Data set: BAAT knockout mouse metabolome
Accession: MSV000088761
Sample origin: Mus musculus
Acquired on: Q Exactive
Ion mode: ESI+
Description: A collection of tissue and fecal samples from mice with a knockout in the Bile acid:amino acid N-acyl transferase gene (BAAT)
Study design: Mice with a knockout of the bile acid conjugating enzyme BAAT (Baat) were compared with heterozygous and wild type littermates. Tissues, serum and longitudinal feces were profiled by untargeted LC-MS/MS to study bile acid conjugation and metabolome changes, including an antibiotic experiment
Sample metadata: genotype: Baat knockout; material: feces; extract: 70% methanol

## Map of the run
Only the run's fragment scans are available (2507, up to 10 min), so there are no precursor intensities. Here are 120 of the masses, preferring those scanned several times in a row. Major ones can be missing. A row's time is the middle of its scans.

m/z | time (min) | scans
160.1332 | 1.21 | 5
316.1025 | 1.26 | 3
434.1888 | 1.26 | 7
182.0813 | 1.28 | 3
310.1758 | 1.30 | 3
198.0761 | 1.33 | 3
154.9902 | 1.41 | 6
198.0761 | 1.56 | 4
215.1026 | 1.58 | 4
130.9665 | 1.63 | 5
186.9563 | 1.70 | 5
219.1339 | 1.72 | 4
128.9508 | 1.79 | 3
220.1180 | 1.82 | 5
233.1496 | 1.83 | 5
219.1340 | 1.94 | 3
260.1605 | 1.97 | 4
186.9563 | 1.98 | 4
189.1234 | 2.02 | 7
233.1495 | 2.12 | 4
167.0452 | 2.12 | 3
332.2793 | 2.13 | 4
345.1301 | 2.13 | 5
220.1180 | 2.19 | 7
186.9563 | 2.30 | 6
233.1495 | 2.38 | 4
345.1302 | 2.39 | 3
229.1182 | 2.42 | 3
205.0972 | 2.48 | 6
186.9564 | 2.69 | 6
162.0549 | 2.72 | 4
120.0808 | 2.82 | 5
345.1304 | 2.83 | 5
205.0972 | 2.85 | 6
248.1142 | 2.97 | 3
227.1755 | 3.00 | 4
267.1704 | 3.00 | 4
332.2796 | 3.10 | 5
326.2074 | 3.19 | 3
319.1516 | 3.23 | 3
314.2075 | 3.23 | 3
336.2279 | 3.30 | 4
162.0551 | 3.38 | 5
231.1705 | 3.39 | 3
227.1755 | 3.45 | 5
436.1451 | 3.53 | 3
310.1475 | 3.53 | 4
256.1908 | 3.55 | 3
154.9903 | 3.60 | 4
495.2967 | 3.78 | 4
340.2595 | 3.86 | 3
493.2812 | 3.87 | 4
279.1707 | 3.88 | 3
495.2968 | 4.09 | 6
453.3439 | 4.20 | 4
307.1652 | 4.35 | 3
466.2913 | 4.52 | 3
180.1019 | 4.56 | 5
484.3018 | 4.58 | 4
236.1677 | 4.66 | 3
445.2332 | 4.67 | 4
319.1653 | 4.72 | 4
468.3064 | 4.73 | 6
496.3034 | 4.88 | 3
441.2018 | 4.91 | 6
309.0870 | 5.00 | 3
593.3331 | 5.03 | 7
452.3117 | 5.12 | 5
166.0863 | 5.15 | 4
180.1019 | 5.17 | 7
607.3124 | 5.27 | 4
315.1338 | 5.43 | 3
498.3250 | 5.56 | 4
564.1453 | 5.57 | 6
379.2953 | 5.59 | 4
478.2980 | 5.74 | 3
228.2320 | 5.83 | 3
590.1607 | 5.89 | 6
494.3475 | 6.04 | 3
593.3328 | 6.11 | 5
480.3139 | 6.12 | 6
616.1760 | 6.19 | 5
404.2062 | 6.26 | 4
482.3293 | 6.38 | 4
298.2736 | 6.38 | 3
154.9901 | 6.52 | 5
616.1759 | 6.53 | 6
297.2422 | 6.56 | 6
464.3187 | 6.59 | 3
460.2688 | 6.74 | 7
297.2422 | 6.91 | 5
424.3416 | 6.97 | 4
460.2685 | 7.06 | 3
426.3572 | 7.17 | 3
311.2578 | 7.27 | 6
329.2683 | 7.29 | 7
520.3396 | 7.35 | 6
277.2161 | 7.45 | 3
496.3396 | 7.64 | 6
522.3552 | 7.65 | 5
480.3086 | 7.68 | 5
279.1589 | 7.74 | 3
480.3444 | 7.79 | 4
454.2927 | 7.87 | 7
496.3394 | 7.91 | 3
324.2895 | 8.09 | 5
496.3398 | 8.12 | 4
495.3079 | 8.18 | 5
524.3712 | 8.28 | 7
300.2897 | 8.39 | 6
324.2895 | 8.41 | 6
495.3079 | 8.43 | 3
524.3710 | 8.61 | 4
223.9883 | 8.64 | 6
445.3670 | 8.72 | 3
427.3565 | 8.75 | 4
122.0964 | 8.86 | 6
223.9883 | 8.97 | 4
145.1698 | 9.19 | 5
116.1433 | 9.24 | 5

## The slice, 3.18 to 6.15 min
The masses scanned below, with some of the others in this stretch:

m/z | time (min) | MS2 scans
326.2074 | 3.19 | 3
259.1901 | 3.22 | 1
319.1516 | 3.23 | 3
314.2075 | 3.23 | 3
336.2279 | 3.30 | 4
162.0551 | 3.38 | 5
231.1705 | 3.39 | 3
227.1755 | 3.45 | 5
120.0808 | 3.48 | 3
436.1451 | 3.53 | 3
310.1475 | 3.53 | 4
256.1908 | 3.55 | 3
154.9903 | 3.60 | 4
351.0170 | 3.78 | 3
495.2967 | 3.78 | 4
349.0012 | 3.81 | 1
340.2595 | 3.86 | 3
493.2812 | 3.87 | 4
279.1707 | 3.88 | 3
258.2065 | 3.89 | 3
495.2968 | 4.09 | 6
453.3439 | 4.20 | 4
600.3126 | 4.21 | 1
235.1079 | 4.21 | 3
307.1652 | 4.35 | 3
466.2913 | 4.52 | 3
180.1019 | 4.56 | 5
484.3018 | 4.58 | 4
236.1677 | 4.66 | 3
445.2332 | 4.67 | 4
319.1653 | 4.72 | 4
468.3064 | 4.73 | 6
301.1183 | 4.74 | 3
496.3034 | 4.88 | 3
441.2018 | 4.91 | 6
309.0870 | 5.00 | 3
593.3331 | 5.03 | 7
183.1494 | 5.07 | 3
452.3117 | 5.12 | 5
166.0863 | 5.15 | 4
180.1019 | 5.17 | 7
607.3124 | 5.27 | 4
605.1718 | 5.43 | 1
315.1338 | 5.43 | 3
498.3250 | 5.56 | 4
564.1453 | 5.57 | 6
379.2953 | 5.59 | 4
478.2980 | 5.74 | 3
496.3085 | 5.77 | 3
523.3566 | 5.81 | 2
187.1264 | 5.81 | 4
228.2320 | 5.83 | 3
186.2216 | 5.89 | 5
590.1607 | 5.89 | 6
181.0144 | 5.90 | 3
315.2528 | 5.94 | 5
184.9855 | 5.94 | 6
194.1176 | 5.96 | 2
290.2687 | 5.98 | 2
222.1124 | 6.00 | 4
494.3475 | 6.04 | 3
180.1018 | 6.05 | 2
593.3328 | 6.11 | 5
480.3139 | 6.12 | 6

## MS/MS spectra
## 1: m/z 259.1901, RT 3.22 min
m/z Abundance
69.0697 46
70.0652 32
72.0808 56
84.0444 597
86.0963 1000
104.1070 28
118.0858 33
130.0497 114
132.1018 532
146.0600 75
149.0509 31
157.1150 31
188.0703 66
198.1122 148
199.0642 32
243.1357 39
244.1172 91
Low-mass fragments fit 86.0963 C5H12N+, 72.0808 C4H10N+. Commonly read as 86.0963 (leucine or isoleucine immonium), though other structures fit.

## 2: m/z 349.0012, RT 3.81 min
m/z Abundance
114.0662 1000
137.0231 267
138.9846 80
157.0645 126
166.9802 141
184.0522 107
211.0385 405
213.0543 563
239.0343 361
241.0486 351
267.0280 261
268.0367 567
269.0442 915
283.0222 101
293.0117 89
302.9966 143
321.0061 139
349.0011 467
C15H9O8S+; most likely C15H8O8S as [M+H]+. No structure assigned.
Peak assignments: m/z 349.0011 C15H9O8S+ (precursor); m/z 321.0061 C14H9O7S+ loss of CO; m/z 293.0117 C13H9O6S+ loss of C2O2; m/z 269.0442 C15H9O5+ loss of SO3; m/z 268.0367 C15H8O5+•; m/z 241.0486 C14H9O4+; m/z 213.0543 C13H9O3+; m/z 211.0385 C13H7O3+; m/z 184.0522 C12H8O2+•; m/z 137.0231 C7H5O3+

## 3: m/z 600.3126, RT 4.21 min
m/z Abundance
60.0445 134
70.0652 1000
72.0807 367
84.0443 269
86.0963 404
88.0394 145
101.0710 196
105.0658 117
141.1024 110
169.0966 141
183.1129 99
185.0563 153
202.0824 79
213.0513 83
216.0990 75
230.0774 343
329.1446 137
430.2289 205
Candidate ion formulas, none certain: C28H46N3O11+ 0.14. Low-mass fragments fit 141.1024 C7H13N2O+, 105.0658 C3H9N2O2+, 101.0710 C4H9N2O+, 88.0394 C3H6NO2+, 86.0963 C5H12N+, 84.0443 C4H6NO+, 72.0807 C4H10N+, 70.0652 C4H8N+, 60.0445 C2H6NO+. Commonly read as 86.0963 (leucine or isoleucine immonium), 84.0443 (glutamate or glutamine fragment), 70.0652 (proline immonium), though other structures fit.

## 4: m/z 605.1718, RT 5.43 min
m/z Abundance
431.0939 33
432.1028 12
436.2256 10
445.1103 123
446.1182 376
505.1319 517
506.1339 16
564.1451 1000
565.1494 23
Candidate ion formulas, none certain: C26H29N4O13+ 0.11.

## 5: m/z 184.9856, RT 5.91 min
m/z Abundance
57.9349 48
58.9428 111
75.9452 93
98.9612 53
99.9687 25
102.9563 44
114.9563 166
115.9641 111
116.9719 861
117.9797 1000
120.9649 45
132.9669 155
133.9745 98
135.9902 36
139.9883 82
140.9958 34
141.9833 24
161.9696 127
Likely inorganic or metal-containing ion.

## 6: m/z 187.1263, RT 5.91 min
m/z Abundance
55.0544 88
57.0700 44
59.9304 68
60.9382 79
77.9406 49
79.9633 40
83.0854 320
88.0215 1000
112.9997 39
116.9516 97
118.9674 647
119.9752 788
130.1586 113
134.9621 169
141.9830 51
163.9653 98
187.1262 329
[M+H]+ of C9H18N2S, probably 3-cyclohexyl-1,1-dimethylthiourea, CN(C)C(=S)NC1CCCCC1.

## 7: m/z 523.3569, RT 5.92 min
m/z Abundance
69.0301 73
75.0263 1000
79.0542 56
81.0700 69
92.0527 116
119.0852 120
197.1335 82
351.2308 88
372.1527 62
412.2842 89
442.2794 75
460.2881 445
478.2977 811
Best ion formula, uncertain: C29H51N2O4S+. Another ion of the same compound would help confirm this.
Peak assignments: m/z 478.2977 C27H44NO4S+ loss of C2H7N; m/z 460.2881 C27H42NO3S+; m/z 412.2842 C26H38NO3+; m/z 351.2308 C16H35N2O4S+; m/z 119.0852 C9H11+; m/z 92.0527 C3H10NS+; m/z 81.0700 C6H9+; m/z 79.0542 C6H7+; m/z 75.0263 C3H7S+

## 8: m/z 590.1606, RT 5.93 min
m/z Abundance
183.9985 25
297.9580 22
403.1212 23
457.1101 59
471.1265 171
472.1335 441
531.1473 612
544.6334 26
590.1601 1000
Candidate ion formulas, none certain: C22H34NNaO14P+ 0.37.

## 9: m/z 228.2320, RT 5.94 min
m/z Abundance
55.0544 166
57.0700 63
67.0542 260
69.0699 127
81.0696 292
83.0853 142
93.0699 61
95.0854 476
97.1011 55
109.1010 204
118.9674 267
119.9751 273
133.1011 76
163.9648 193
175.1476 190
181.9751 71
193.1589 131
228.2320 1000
Best ion formula, uncertain: C14H30NO+.
Peak assignments: m/z 228.2320 C14H30NO+ (precursor); m/z 109.1010 C8H13+; m/z 97.1011 C7H13+; m/z 95.0854 C7H11+; m/z 93.0699 C7H9+; m/z 83.0853 C6H11+; m/z 81.0696 C6H9+; m/z 69.0699 C5H9+; m/z 67.0542 C5H7+; m/z 57.0700 C4H9+; m/z 55.0544 C4H7+

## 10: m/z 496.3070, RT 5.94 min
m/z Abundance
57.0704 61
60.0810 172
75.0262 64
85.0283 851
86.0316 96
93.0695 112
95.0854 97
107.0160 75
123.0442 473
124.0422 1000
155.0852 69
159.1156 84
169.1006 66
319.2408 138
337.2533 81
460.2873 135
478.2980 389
Best ion formula, uncertain: C27H46NO5S+. A better scan would help confirm this.
Candidates, with the chance of each: 0.29 CC(CCC(=O)NCCS(C)(=O)=O)C1CCC2C3C(O)CC4CC(O)CCC4(C)C3CC(O)C12C as [M+H-H2O]+; 0.04 CC(CCC(=O)NCCS(C)(=O)=O)C1CCC2C3C(=O)CC4CC(O)CCC4(C)C3CCC12C as [M+H]+; 0.67 not listed
Peak assignments: m/z 478.2980 C27H44NO4S+ loss of H2O; m/z 460.2873 C27H42NO3S+ loss of 2 H2O; m/z 337.2533 C24H33O+; m/z 319.2408 C24H31+; m/z 169.1006 C13H13+; m/z 155.0852 C12H11+; m/z 124.0422 C3H10NO2S+; m/z 123.0442 C7H7O2+; m/z 107.0160 C3H7O2S+; m/z 95.0854 C7H11+; m/z 93.0695 C7H9+; m/z 85.0283 C4H5O2+; m/z 75.0262 C3H7S+; m/z 60.0810 C3H10N+; m/z 57.0704 C4H9+

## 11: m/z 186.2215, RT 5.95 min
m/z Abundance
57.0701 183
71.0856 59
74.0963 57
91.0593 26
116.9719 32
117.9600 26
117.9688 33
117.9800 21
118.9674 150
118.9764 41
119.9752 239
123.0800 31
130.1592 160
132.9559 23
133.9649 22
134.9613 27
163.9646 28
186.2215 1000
Ion formula C12H28N+; adduct and structure open.

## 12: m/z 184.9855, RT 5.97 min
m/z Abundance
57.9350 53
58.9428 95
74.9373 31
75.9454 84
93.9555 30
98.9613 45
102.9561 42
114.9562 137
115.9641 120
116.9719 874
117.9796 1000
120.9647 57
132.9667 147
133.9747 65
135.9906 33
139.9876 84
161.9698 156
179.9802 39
Likely inorganic or metal-containing ion.

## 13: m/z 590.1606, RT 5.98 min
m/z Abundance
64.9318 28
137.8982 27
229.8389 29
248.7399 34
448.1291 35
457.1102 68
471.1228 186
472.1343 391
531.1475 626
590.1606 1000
Candidate ion formulas, none certain: C33H29NNaO6S+ 0.09.

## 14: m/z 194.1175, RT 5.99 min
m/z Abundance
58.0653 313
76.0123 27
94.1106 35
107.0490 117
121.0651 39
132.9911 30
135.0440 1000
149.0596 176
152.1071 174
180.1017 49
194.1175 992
Tentatively (4-carboxyphenyl)methyl-trimethylazanium, C[N+](C)(C)Cc1ccc(C(=O)O)cc1 (C11H16NO2, [M]+).
Candidates for C11H16NO2 [M]+, with the chance of each: 0.55 (4-carboxyphenyl)methyl-trimethylazanium, C[N+](C)(C)Cc1ccc(C(=O)O)cc1; 0.06 (3-carboxyphenyl)methyl-trimethylazanium, C[N+](C)(C)Cc1cccc(C(=O)O)c1; 0.39 not listed
Peak assignments: m/z 194.1175 C11H16NO2+ (precursor); m/z 180.1017 C10H14NO2+ loss of CH2; m/z 152.1071 C9H14NO+ loss of C2H2O; m/z 149.0596 C9H9O2+ loss of C2H7N; m/z 135.0440 C8H7O2+ loss of C3H9N; m/z 107.0490 C7H7O+ loss of C4H9NO; m/z 58.0653 C3H8N+

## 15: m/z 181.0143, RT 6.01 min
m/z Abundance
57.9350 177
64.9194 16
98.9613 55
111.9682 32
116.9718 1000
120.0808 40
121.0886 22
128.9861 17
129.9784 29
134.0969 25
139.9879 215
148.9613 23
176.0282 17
Likely inorganic or metal-containing ion.

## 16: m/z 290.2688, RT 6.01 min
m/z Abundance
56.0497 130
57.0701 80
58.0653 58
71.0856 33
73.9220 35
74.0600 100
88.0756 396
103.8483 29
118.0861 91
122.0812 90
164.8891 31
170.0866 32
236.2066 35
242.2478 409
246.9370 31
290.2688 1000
Tentatively N,N-bis(2-hydroxyethyl)dodecan-1-amine oxide, CCCCCCCCCCCC[N+]([O-])(CCO)CCO or a related isomer (C16H35NO3, [M+H]+). Class: Organonitrogen compounds.
Peak assignments: m/z 290.2688 C16H36NO3+ (precursor); m/z 242.2478 C15H32NO+ loss of CH4O2; m/z 122.0812 C4H12NO3+; m/z 118.0861 C5H12NO2+; m/z 88.0756 C4H10NO+; m/z 74.0600 C3H8NO+; m/z 71.0856 C5H11+; m/z 58.0653 C3H8N+; m/z 57.0701 C4H9+; m/z 56.0497 C3H6N+

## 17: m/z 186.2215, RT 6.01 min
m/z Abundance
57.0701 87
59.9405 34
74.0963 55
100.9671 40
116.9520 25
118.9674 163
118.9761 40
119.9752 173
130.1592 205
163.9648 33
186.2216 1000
Ion formula C12H28N+; adduct and structure open.

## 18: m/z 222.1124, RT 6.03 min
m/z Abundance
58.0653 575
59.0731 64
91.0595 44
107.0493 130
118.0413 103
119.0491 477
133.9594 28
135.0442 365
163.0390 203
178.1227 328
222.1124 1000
Ion formula C12H16NO3+; adduct and structure open.
Peak assignments: m/z 222.1124 C12H16NO3+ (precursor); m/z 178.1227 C11H16NO+ loss of CO2; m/z 163.0390 C9H7O3+ loss of C3H9N; m/z 135.0442 C8H7O2+ loss of C4H9NO; m/z 119.0491 C8H7O+; m/z 118.0413 C8H6O+•; m/z 107.0493 C7H7O+; m/z 58.0653 C3H8N+

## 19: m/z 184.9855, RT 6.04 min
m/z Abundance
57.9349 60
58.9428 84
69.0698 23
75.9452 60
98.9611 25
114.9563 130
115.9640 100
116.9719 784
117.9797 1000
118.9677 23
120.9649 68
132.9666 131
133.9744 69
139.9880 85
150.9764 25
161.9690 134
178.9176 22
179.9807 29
Likely inorganic or metal-containing ion.

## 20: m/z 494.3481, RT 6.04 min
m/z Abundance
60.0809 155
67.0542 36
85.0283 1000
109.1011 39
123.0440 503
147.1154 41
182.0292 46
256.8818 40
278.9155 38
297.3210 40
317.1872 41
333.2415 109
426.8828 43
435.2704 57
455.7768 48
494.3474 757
Fragments are those of a acylcarnitine. Mass fits CAR 21:4;O2, C28H47NO6, as [M+H]+. Only the carbons, unsaturation and extra oxygens of the chain are known.
Peak assignments: m/z 494.3474 C28H48NO6+ (precursor); m/z 333.2415 C21H33O3+; m/z 123.0440 C7H7O2+; m/z 85.0283 C4H5O2+; m/z 60.0809 C3H10N+

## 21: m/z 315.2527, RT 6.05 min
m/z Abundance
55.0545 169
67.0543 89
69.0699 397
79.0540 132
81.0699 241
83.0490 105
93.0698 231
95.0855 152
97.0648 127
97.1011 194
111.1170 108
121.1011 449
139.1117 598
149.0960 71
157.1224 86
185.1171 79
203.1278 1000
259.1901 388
Neutral formula C18H34O4 ([M+H]+); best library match Dibutyl sebacate, SMILES O=C(CCCCCCCCC(=O)OCCCC)OCCCC. (Lipids and lipid-like molecules > Fatty Acyls).
Peak assignments: m/z 259.1901 C14H27O4+ (*OC(=O)CCCCCCCCC(=O)OCCCC); m/z 203.1278 C10H19O4+; m/z 185.1171 C10H17O3+; m/z 157.1224 C9H17O2+ (*CCCCC(=O)OCCCC); m/z 149.0960 C10H13O+; m/z 139.1117 C9H15O+; m/z 121.1011 C9H13+; m/z 111.1170 C8H15+; m/z 97.1011 C7H13+; m/z 97.0648 C6H9O+; m/z 95.0855 C7H11+; m/z 93.0698 C7H9+; m/z 83.0490 C5H7O+; m/z 81.0699 C6H9+; m/z 79.0540 C6H7+; m/z 69.0699 C5H9+; m/z 67.0543 C5H7+; m/z 55.0545 C4H7+

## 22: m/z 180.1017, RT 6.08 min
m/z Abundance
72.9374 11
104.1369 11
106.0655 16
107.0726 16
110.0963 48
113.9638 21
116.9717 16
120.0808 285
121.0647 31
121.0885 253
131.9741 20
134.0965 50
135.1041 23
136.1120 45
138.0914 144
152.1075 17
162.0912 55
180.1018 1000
Ion formula C10H14NO2+; adduct and structure open. Class: Pyridines and derivatives.
Peak assignments: m/z 180.1018 C10H14NO2+ (precursor); m/z 162.0912 C10H12NO+ loss of H2O; m/z 152.1075 C9H14NO+ loss of CO; m/z 138.0914 C8H12NO+ loss of C2H2O; m/z 136.1120 C9H14N+ loss of CO2; m/z 134.0965 C9H12N+ loss of CH2O2; m/z 121.0885 C8H11N+•; m/z 121.0647 C8H9O+ loss of C2H5NO; m/z 120.0808 C8H10N+ loss of C2H4O2; m/z 110.0963 C7H12N+ loss of C3H2O2; m/z 106.0655 C7H8N+ loss of C3H6O2

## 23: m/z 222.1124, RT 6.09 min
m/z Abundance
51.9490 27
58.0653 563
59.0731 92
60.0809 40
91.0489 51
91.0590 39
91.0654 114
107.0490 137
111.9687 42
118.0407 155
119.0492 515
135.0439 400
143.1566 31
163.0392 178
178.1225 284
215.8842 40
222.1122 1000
Ion formula C12H16NO3+; adduct and structure open.
Peak assignments: m/z 222.1122 C12H16NO3+ (precursor); m/z 178.1225 C11H16NO+ loss of CO2; m/z 163.0392 C9H7O3+ loss of C3H9N; m/z 135.0439 C8H7O2+ loss of C4H9NO; m/z 119.0492 C8H7O+; m/z 118.0407 C8H6O+•; m/z 107.0490 C7H7O+; m/z 60.0809 C3H10N+; m/z 58.0653 C3H8N+

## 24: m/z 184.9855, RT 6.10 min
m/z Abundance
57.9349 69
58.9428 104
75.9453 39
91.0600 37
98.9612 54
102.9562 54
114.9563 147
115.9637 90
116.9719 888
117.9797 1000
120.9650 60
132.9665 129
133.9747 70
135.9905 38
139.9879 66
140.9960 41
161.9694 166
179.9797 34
Likely inorganic or metal-containing ion.

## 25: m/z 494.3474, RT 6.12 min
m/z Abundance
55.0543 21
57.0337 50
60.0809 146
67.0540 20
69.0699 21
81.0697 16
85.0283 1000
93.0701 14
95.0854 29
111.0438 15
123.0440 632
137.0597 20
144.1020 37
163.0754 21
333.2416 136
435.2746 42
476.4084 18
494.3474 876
Fragments are those of a acylcarnitine. Mass fits CAR 21:4;O2, C28H47NO6, as [M+H]+. The places of the oxygens and of any double bond are not determined.
Peak assignments: m/z 494.3474 C28H48NO6+ (precursor); m/z 435.2746 C25H39O6+ loss of C3H9N; m/z 333.2416 C21H33O3+; m/z 123.0440 C7H7O2+; m/z 85.0283 C4H5O2+; m/z 60.0809 C3H10N+; m/z 57.0337 C3H5O+

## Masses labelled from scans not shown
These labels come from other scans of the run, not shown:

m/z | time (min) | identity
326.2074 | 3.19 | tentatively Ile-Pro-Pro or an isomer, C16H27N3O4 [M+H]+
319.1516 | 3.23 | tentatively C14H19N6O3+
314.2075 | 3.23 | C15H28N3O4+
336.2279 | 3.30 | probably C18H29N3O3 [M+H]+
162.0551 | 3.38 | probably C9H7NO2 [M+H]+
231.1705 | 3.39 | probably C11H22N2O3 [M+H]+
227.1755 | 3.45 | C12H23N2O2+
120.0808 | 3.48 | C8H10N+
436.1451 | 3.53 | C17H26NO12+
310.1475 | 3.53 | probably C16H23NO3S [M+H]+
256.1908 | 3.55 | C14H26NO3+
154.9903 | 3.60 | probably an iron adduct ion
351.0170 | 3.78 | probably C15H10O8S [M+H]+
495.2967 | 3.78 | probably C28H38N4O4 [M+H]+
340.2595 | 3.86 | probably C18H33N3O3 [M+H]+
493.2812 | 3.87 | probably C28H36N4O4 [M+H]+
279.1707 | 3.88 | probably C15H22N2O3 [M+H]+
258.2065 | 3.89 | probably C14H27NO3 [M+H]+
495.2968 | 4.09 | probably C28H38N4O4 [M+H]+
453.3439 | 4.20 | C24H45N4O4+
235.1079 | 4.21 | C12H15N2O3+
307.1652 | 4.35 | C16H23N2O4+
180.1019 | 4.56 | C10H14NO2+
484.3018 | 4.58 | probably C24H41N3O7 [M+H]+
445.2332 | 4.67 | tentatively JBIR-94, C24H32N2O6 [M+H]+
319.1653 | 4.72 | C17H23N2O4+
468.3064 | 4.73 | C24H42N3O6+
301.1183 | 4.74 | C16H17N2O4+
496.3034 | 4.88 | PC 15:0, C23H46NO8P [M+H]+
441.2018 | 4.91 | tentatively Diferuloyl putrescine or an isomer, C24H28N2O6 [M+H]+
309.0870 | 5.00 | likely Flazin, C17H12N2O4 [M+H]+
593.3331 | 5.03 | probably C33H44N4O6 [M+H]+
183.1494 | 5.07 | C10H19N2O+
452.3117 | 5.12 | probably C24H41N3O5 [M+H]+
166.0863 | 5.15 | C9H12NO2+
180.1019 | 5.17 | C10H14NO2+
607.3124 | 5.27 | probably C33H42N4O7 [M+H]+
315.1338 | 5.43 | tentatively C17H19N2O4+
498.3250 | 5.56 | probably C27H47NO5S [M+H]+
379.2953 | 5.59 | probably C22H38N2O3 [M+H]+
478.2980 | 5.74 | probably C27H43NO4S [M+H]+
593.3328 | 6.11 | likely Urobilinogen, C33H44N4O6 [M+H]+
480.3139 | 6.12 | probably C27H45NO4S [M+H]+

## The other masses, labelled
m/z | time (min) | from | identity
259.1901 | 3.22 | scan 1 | not assigned
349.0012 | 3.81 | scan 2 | probably C15H8O8S [M+H]+
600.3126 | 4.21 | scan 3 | not assigned
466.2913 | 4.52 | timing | probably [M+H-H2O]+ of the molecule that gives 484.3018 (C24H41N3O7)
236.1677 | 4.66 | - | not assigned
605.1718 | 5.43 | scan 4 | not assigned
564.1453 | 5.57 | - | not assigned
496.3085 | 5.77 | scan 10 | tentatively C27H46NO5S+
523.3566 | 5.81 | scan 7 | tentatively C29H51N2O4S+
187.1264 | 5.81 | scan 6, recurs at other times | likely 3-cyclohexyl-1,1-dimethylthiourea, C9H18N2S [M+H]+ (perhaps background, or a peak's tail)
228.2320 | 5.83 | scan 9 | tentatively C14H30NO+
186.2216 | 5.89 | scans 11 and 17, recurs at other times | probably C12H28N+ (perhaps background, or a peak's tail)
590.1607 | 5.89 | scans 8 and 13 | not assigned
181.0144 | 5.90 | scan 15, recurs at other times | probably an inorganic or metal-containing ion (perhaps background, or a peak's tail)
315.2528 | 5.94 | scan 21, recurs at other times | putatively Dibutyl sebacate, C18H34O4 [M+H]+, usually a lab contaminant (perhaps background, or a peak's tail)
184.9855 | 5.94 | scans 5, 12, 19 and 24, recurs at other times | probably an inorganic or metal-containing ion (perhaps background, or a peak's tail)
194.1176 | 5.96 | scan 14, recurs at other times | tentatively (4-carboxyphenyl)methyl-trimethylazanium, C11H16NO2 [M]+, usually a lab contaminant (perhaps background, or a peak's tail)
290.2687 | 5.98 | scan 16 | tentatively N,N-bis(2-hydroxyethyl)dodecan-1-amine oxide or an isomer, C16H35NO3 [M+H]+, usually a lab contaminant
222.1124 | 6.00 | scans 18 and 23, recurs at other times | C12H16NO3+ (perhaps background, or a peak's tail)
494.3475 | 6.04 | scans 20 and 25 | CAR 21:4;O2, C28H47NO6 [M+H]+
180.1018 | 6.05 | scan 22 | C10H14NO2+

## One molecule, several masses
- At 4.58 min, 2 masses probably come from one molecule, C24H41N3O7: 484.3018 [M+H]+ and 466.2913 [M+H-H2O]+.